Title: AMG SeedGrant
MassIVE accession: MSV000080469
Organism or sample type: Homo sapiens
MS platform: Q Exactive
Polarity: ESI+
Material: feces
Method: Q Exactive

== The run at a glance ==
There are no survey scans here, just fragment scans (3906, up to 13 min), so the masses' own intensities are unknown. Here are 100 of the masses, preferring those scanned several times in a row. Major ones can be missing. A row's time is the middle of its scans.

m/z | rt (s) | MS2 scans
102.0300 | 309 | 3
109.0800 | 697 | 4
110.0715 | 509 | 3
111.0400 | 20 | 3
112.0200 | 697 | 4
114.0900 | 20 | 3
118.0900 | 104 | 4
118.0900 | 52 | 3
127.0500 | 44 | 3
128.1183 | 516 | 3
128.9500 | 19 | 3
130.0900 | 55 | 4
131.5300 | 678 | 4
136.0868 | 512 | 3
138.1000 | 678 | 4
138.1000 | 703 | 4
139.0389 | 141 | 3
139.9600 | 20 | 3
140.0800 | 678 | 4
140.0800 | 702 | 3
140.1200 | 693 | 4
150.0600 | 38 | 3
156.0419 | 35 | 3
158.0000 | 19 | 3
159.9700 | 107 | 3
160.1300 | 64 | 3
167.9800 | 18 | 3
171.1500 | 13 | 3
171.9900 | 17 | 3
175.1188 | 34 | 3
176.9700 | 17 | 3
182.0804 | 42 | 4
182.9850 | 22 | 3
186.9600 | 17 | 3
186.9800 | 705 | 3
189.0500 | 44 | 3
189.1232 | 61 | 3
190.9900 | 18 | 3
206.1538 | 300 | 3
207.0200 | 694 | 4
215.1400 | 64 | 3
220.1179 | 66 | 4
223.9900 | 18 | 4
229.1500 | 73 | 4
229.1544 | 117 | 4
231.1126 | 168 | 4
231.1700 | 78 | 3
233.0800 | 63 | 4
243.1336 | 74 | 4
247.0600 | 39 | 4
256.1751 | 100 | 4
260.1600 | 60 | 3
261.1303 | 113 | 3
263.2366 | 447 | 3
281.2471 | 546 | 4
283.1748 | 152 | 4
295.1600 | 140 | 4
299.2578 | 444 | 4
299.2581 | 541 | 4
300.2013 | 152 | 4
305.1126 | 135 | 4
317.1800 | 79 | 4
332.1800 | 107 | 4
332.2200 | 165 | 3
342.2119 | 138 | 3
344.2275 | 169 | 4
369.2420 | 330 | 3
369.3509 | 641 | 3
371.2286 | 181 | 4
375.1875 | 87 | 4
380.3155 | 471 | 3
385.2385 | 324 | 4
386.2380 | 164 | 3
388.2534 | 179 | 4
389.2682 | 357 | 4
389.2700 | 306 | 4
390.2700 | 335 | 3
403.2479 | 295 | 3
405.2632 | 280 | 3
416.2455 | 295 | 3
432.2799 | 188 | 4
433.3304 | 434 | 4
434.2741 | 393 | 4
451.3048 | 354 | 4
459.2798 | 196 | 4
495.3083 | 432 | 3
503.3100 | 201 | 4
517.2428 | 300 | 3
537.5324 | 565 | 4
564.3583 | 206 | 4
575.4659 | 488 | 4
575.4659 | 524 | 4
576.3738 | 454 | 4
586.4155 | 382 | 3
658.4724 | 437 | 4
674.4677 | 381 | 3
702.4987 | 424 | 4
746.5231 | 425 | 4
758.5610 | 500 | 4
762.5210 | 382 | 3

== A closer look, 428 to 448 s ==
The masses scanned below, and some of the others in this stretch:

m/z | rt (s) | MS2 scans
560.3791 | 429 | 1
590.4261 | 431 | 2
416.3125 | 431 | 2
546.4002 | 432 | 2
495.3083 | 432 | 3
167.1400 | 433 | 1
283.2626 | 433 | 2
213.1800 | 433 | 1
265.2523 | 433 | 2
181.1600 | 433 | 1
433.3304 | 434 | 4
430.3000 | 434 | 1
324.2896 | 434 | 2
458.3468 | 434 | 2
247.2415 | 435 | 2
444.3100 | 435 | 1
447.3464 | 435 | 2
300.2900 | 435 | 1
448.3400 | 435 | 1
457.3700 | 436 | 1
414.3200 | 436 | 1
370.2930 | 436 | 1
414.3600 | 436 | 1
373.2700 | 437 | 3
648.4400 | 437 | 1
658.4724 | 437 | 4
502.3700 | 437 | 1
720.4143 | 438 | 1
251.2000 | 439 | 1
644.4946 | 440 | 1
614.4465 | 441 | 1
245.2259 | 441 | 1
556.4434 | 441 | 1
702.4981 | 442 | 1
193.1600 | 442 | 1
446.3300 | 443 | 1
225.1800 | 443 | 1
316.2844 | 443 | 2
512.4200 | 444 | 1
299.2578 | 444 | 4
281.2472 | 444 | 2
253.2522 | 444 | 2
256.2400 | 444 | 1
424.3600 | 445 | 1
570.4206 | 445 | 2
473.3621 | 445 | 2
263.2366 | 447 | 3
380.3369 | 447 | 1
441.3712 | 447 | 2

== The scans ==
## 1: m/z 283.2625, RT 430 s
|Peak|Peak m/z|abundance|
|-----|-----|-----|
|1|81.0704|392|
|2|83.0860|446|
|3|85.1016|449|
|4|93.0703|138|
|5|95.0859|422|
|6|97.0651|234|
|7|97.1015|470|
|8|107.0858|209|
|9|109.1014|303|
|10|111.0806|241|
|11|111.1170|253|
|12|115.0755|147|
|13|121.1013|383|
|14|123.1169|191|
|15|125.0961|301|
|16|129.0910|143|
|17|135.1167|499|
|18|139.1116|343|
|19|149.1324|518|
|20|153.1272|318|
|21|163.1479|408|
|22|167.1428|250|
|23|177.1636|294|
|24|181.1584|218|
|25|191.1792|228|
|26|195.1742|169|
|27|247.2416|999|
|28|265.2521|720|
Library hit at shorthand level: FA 18:1 | C18H34O2 | [M+H]+. The chain is known only by its carbons and double bonds. Belongs to fatty acid.

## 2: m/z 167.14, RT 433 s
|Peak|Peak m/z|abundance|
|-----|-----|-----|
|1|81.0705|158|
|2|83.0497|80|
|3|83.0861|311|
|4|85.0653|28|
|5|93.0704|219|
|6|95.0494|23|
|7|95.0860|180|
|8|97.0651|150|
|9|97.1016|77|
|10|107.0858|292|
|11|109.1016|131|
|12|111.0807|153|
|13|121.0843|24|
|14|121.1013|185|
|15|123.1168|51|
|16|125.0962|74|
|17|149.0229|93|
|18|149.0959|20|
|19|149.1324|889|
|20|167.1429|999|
Small ions: 123.1168 C9H15+, 121.1013 C9H13+, 107.0858 C8H11+.

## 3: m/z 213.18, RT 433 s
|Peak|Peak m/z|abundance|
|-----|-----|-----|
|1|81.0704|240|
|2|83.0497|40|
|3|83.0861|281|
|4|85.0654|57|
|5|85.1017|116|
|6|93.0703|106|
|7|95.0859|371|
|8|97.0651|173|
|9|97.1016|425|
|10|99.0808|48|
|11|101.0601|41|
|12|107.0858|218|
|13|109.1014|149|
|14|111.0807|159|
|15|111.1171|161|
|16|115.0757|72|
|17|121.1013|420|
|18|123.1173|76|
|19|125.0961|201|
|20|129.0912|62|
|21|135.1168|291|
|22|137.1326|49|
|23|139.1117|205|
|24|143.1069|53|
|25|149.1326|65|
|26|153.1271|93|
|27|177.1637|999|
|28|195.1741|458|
No annotation.

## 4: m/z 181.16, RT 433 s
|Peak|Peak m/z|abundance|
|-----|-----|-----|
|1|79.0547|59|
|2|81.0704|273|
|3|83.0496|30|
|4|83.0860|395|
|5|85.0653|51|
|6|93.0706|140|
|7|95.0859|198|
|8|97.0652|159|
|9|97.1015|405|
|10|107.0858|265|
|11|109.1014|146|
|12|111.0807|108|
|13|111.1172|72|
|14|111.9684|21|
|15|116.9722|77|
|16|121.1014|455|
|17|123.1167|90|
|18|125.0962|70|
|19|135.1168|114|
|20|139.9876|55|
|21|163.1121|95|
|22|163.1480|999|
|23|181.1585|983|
Small ions: 163.1480 C12H19+, 121.1014 C9H13+, 97.1015 C7H13+, 83.0860 C6H11+, 81.0704 C6H9+.

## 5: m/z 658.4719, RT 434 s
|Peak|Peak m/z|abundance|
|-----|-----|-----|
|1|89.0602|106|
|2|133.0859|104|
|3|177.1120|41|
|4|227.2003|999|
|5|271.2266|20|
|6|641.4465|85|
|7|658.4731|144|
Small ions: 133.0859 C6H13O3+, 89.0602 C4H9O2+.

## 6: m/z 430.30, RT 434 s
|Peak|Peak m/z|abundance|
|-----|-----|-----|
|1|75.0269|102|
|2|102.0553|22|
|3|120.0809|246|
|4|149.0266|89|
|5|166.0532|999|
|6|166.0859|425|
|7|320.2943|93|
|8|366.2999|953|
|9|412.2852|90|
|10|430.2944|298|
Small ions: 120.0809 C8H10N+. Often a marker: 120.0809 (phenylalanine immonium); isomers are possible.

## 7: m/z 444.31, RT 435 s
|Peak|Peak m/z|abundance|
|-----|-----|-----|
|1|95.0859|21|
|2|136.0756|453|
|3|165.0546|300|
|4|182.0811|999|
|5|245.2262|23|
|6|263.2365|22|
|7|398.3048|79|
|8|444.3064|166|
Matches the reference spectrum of FA 18:2 amide of tyrosine: C27H41NO4, ion [M+H]+. Double-bond position and branching are not determined. Class: N-acyl amide.

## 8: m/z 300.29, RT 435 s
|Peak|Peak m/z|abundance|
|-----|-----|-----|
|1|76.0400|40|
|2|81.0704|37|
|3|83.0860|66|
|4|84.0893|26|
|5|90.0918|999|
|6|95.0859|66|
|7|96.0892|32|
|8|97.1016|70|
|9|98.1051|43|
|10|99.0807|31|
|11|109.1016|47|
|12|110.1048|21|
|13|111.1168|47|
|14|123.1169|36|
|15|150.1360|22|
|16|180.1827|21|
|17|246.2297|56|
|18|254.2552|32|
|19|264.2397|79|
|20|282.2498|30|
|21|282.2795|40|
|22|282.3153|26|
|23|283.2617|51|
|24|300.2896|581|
Elutes with scan 1, and together they fit one molecule, C18H34O2, as [M+H]+ there and [M+NH4]+ here. From this scan alone: Small ions: 97.1016 C7H13+, 95.0859 C7H11+, 90.0918 C4H12NO+, 83.0860 C6H11+.

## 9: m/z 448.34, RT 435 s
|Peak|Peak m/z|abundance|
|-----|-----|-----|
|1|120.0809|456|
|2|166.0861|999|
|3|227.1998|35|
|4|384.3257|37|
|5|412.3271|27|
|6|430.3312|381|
C27H45NO4, [M+H]+: 3-hydroxyoctadecanoyl phenylalanine or an isomer (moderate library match). CCCCCCCCCCCCCCCC(O)CC(=O)NC(Cc1ccccc1)C(=O)O Chain, branch and double-bond positions are not determined.

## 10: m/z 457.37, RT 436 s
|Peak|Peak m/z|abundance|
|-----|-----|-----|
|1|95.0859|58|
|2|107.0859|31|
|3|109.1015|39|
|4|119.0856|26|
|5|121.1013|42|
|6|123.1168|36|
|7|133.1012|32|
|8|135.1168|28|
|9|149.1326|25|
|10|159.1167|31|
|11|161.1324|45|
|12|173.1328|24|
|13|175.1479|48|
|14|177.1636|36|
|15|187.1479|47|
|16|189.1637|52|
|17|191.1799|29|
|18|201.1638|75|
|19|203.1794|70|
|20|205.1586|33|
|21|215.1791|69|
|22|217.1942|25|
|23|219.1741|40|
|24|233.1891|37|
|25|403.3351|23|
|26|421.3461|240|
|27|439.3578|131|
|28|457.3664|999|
Small ions: 161.1324 C12H17+, 123.1168 C9H15+, 121.1013 C9H13+, 109.1015 C8H13+, 95.0859 C7H11+.

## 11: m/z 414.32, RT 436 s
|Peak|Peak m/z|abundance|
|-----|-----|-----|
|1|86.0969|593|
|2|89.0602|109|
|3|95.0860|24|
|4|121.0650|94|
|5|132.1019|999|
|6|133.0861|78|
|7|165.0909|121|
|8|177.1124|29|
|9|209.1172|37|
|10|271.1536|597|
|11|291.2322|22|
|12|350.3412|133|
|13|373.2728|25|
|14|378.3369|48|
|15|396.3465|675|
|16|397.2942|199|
Small ions: 133.0861 C6H13O3+, 132.1019 C6H14NO2+, 121.0650 C8H9O+, 89.0602 C4H9O2+, 86.0969 C5H12N+. Often a marker: 86.0969 (leucine or isoleucine immonium); isomers are possible.

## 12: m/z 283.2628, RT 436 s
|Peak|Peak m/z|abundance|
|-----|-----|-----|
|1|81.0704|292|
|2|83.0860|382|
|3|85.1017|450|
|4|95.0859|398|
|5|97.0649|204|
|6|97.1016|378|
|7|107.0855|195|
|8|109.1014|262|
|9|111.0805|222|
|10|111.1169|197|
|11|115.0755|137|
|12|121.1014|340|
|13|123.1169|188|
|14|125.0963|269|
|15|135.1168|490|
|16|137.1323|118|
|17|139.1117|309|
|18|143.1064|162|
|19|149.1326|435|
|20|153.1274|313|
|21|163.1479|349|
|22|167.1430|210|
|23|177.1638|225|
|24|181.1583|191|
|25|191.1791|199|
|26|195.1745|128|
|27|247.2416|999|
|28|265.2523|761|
FA 18:1, C18H34O2, [M+H]+ (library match). Class: fatty acid.

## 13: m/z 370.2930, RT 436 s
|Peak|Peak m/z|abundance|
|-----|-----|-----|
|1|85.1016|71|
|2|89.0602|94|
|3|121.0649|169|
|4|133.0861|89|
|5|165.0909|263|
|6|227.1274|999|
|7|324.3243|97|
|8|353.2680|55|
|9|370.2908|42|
Tentative: MG 18:3 (C21H36O4, [M+NH4]+). Belongs to monoacylglycerol.

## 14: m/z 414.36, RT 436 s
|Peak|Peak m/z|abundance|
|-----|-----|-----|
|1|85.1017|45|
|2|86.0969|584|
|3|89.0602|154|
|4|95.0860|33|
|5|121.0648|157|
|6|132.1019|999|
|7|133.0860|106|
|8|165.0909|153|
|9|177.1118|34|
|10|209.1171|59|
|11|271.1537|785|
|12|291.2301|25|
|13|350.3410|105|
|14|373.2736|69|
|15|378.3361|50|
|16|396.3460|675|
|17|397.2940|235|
Small ions: 133.0860 C6H13O3+, 132.1019 C6H14NO2+, 121.0648 C8H9O+, 89.0602 C4H9O2+, 86.0969 C5H12N+. Often a marker: 89.0602 (polyethylene glycol unit), 86.0969 (leucine or isoleucine immonium); isomers are possible.

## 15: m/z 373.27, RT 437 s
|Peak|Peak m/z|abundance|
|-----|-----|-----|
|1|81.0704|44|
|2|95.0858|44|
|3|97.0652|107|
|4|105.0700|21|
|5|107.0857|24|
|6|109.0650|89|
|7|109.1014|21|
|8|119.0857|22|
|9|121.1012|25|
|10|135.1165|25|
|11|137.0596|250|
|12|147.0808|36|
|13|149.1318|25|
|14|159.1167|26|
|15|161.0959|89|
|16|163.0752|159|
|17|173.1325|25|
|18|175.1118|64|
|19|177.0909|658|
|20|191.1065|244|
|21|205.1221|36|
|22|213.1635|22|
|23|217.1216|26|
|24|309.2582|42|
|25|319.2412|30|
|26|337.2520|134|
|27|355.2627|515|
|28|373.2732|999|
Small ions: 109.0650 C7H9O+, 97.0652 C6H9O+, 95.0858 C7H11+, 81.0704 C6H9+.

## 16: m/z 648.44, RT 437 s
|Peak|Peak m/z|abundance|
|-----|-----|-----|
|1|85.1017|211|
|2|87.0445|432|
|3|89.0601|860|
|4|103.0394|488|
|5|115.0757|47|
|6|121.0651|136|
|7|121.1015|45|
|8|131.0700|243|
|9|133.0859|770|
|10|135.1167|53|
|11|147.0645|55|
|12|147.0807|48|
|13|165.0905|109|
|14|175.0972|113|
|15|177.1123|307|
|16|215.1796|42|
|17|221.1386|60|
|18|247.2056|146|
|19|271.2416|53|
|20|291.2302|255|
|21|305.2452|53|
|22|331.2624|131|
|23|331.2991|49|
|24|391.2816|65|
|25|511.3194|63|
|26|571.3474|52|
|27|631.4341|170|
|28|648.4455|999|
Small ions: 133.0859 C6H13O3+, 131.0700 C6H11O3+, 103.0394 C4H7O3+, 89.0601 C4H9O2+, 87.0445 C4H7O2+. Often a marker: 133.0859 (polyethylene glycol unit), 89.0601 (polyethylene glycol unit); isomers are possible.

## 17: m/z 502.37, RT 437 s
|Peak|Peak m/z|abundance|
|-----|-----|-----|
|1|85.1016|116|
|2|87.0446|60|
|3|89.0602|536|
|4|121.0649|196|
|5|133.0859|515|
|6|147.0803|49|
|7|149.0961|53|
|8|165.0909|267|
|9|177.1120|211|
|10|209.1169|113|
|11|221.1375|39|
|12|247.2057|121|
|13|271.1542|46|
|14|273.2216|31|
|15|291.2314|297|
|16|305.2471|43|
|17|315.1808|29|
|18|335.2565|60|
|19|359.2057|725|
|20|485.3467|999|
Small ions: 133.0859 C6H13O3+, 121.0649 C8H9O+, 89.0602 C4H9O2+, 87.0446 C4H7O2+, 85.1016 C6H13+. Often a marker: 133.0859 (polyethylene glycol unit), 89.0602 (polyethylene glycol unit); isomers are possible.

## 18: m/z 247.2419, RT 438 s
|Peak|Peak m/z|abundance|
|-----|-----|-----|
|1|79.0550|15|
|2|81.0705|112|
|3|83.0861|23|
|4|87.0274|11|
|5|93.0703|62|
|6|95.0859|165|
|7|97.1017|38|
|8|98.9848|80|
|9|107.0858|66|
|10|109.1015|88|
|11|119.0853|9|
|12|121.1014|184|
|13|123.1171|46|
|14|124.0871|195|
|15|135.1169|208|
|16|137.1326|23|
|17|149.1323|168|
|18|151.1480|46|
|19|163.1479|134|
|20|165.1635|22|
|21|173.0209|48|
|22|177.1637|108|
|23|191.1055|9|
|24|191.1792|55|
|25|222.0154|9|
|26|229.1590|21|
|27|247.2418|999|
Elutes with scan 1, and the two masses fit one molecule, C18H34O2, as [M+H]+ there and [M+H-2H2O]+ here. Without that clue: Small ions: 163.1479 C12H19+, 149.1323 C11H17+, 135.1169 C10H15+, 121.1014 C9H13+, 95.0859 C7H11+.

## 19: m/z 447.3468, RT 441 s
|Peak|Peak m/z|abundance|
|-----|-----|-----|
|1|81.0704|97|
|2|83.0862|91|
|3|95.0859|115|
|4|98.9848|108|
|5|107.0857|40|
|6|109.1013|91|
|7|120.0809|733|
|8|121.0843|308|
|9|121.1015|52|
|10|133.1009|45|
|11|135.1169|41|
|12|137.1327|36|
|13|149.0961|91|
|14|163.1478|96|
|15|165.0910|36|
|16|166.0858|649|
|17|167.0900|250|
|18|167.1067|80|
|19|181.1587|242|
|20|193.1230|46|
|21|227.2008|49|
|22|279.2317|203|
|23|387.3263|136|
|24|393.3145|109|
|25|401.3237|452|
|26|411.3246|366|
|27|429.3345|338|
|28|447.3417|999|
Small ions: 163.1478 C12H19+, 120.0809 C8H10N+, 109.1013 C8H13+, 95.0859 C7H11+, 81.0704 C6H9+. Often a marker: 120.0809 (phenylalanine immonium); isomers are possible.

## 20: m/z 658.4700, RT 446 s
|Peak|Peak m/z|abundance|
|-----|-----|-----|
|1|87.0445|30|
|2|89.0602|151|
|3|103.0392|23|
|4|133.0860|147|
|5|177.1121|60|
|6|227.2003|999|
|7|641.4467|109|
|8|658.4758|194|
Small ions: 133.0860 C6H13O3+, 89.0602 C4H9O2+. Often a marker: 89.0602 (polyethylene glycol unit); isomers are possible.

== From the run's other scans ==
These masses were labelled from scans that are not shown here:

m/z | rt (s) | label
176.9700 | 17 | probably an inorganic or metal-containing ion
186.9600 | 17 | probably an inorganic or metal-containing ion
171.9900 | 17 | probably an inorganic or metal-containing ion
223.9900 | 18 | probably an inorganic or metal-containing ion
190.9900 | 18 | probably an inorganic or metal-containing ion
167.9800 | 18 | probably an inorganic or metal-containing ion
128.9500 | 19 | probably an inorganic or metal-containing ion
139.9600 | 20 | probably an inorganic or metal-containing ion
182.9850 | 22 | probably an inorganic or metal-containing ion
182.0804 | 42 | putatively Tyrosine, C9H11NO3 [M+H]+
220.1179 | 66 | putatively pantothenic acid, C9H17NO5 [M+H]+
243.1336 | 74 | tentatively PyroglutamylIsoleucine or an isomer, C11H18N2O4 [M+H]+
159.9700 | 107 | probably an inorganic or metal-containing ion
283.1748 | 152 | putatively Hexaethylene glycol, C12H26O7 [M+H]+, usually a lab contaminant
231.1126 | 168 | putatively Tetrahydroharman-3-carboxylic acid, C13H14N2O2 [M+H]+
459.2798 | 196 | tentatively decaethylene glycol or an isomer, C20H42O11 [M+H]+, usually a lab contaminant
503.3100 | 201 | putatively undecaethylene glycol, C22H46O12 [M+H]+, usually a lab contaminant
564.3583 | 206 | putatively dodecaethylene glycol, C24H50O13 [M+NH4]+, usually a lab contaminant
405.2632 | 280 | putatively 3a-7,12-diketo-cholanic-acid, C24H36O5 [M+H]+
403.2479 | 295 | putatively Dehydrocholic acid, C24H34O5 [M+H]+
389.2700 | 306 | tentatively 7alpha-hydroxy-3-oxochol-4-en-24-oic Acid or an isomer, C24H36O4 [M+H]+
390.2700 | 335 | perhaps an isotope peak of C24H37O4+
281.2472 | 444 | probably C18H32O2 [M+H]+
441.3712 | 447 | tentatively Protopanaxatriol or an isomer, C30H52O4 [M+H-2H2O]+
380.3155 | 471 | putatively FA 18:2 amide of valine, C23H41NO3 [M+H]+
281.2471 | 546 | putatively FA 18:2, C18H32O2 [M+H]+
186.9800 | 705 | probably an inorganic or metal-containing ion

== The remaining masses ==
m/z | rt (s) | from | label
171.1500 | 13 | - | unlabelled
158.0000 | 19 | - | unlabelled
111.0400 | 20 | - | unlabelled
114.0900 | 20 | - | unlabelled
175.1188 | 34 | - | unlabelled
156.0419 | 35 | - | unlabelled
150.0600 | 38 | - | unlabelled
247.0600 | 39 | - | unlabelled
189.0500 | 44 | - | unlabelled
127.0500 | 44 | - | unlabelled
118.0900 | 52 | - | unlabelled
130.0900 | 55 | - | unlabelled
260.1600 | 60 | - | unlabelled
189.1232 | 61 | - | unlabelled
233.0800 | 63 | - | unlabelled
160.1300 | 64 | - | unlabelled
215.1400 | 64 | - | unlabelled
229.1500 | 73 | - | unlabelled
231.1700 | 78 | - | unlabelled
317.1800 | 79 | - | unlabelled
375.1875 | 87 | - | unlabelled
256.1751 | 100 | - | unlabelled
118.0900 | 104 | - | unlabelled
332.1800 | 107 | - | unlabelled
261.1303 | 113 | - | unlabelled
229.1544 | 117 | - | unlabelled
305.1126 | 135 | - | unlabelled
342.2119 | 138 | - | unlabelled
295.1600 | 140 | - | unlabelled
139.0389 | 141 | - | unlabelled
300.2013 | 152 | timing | probably [M+NH4]+ of the molecule that gives 283.1748 (putatively Hexaethylene glycol), usually a lab contaminant
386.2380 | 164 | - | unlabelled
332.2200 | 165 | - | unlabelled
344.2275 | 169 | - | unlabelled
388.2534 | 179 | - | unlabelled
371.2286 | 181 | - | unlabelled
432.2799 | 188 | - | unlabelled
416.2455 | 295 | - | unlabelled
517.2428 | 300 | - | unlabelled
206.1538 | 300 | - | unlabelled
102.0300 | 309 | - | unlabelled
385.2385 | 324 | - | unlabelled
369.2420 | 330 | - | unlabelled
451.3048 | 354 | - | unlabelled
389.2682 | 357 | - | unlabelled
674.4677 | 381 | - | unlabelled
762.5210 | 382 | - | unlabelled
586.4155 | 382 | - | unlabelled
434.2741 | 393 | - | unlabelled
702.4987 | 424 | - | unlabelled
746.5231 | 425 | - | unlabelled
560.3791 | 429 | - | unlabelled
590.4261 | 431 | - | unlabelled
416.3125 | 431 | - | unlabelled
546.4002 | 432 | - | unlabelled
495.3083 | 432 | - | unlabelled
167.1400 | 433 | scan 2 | unlabelled
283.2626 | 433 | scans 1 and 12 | putatively FA 18:1, C18H34O2 [M+H]+
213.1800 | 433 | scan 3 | unlabelled
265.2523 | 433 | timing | probably [M+H-H2O]+ of the molecule that gives 283.2626 (putatively FA 18:1)
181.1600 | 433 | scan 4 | unlabelled
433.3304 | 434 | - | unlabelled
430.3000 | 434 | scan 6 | unlabelled
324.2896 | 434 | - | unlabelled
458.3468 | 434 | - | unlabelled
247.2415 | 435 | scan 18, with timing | probably [M+H-2H2O]+ of the molecule that gives 283.2626 (putatively FA 18:1)
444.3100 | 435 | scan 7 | putatively FA 18:2 amide of tyrosine, C27H41NO4 [M+H]+
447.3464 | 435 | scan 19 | unlabelled
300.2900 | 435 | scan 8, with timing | probably [M+NH4]+ of the molecule that gives 283.2626 (putatively FA 18:1)
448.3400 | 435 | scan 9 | tentatively 3-hydroxyoctadecanoyl phenylalanine or an isomer, C27H45NO4 [M+H]+
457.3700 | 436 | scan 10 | unlabelled
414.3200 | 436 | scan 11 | unlabelled
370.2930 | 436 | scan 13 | tentatively MG 18:3 or an isomer, C21H36O4 [M+NH4]+
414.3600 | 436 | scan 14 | unlabelled
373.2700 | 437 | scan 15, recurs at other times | unlabelled (perhaps background, or a peak's tail)
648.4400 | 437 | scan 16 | unlabelled
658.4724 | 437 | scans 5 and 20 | unlabelled
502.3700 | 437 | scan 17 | unlabelled
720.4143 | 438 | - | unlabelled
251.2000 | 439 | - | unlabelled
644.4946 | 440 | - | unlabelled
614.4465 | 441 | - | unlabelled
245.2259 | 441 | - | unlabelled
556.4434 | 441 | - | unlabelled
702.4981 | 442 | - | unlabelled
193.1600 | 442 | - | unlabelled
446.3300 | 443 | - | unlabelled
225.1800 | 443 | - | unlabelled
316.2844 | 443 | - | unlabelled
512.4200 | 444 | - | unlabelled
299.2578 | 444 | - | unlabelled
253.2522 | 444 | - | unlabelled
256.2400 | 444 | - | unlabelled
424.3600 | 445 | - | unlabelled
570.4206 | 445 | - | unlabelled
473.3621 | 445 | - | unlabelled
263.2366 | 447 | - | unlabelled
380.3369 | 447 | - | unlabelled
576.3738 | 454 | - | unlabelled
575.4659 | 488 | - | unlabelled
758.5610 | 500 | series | probably an ethoxylated polymer, one of a series 44.026 Da apart in neutral mass
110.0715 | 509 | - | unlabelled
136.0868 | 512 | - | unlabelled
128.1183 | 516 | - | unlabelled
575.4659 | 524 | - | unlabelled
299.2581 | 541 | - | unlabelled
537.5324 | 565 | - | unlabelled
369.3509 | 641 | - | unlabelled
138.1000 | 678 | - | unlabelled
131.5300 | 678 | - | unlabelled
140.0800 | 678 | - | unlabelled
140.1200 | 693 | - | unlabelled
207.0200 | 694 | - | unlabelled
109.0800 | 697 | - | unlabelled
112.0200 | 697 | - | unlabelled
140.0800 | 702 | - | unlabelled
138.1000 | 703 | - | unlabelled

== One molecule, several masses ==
- At 152 s, 2 masses probably come from one molecule, putatively Hexaethylene glycol (C12H26O7), usually a lab contaminant: 283.1748 [M+H]+ and 300.2013 [M+NH4]+.
- At 433 s, 4 masses probably come from one molecule, putatively FA 18:1 (C18H34O2): 283.2626 [M+H]+, 300.2900 [M+NH4]+, 265.2523 [M+H-H2O]+ and 247.2415 [M+H-2H2O]+.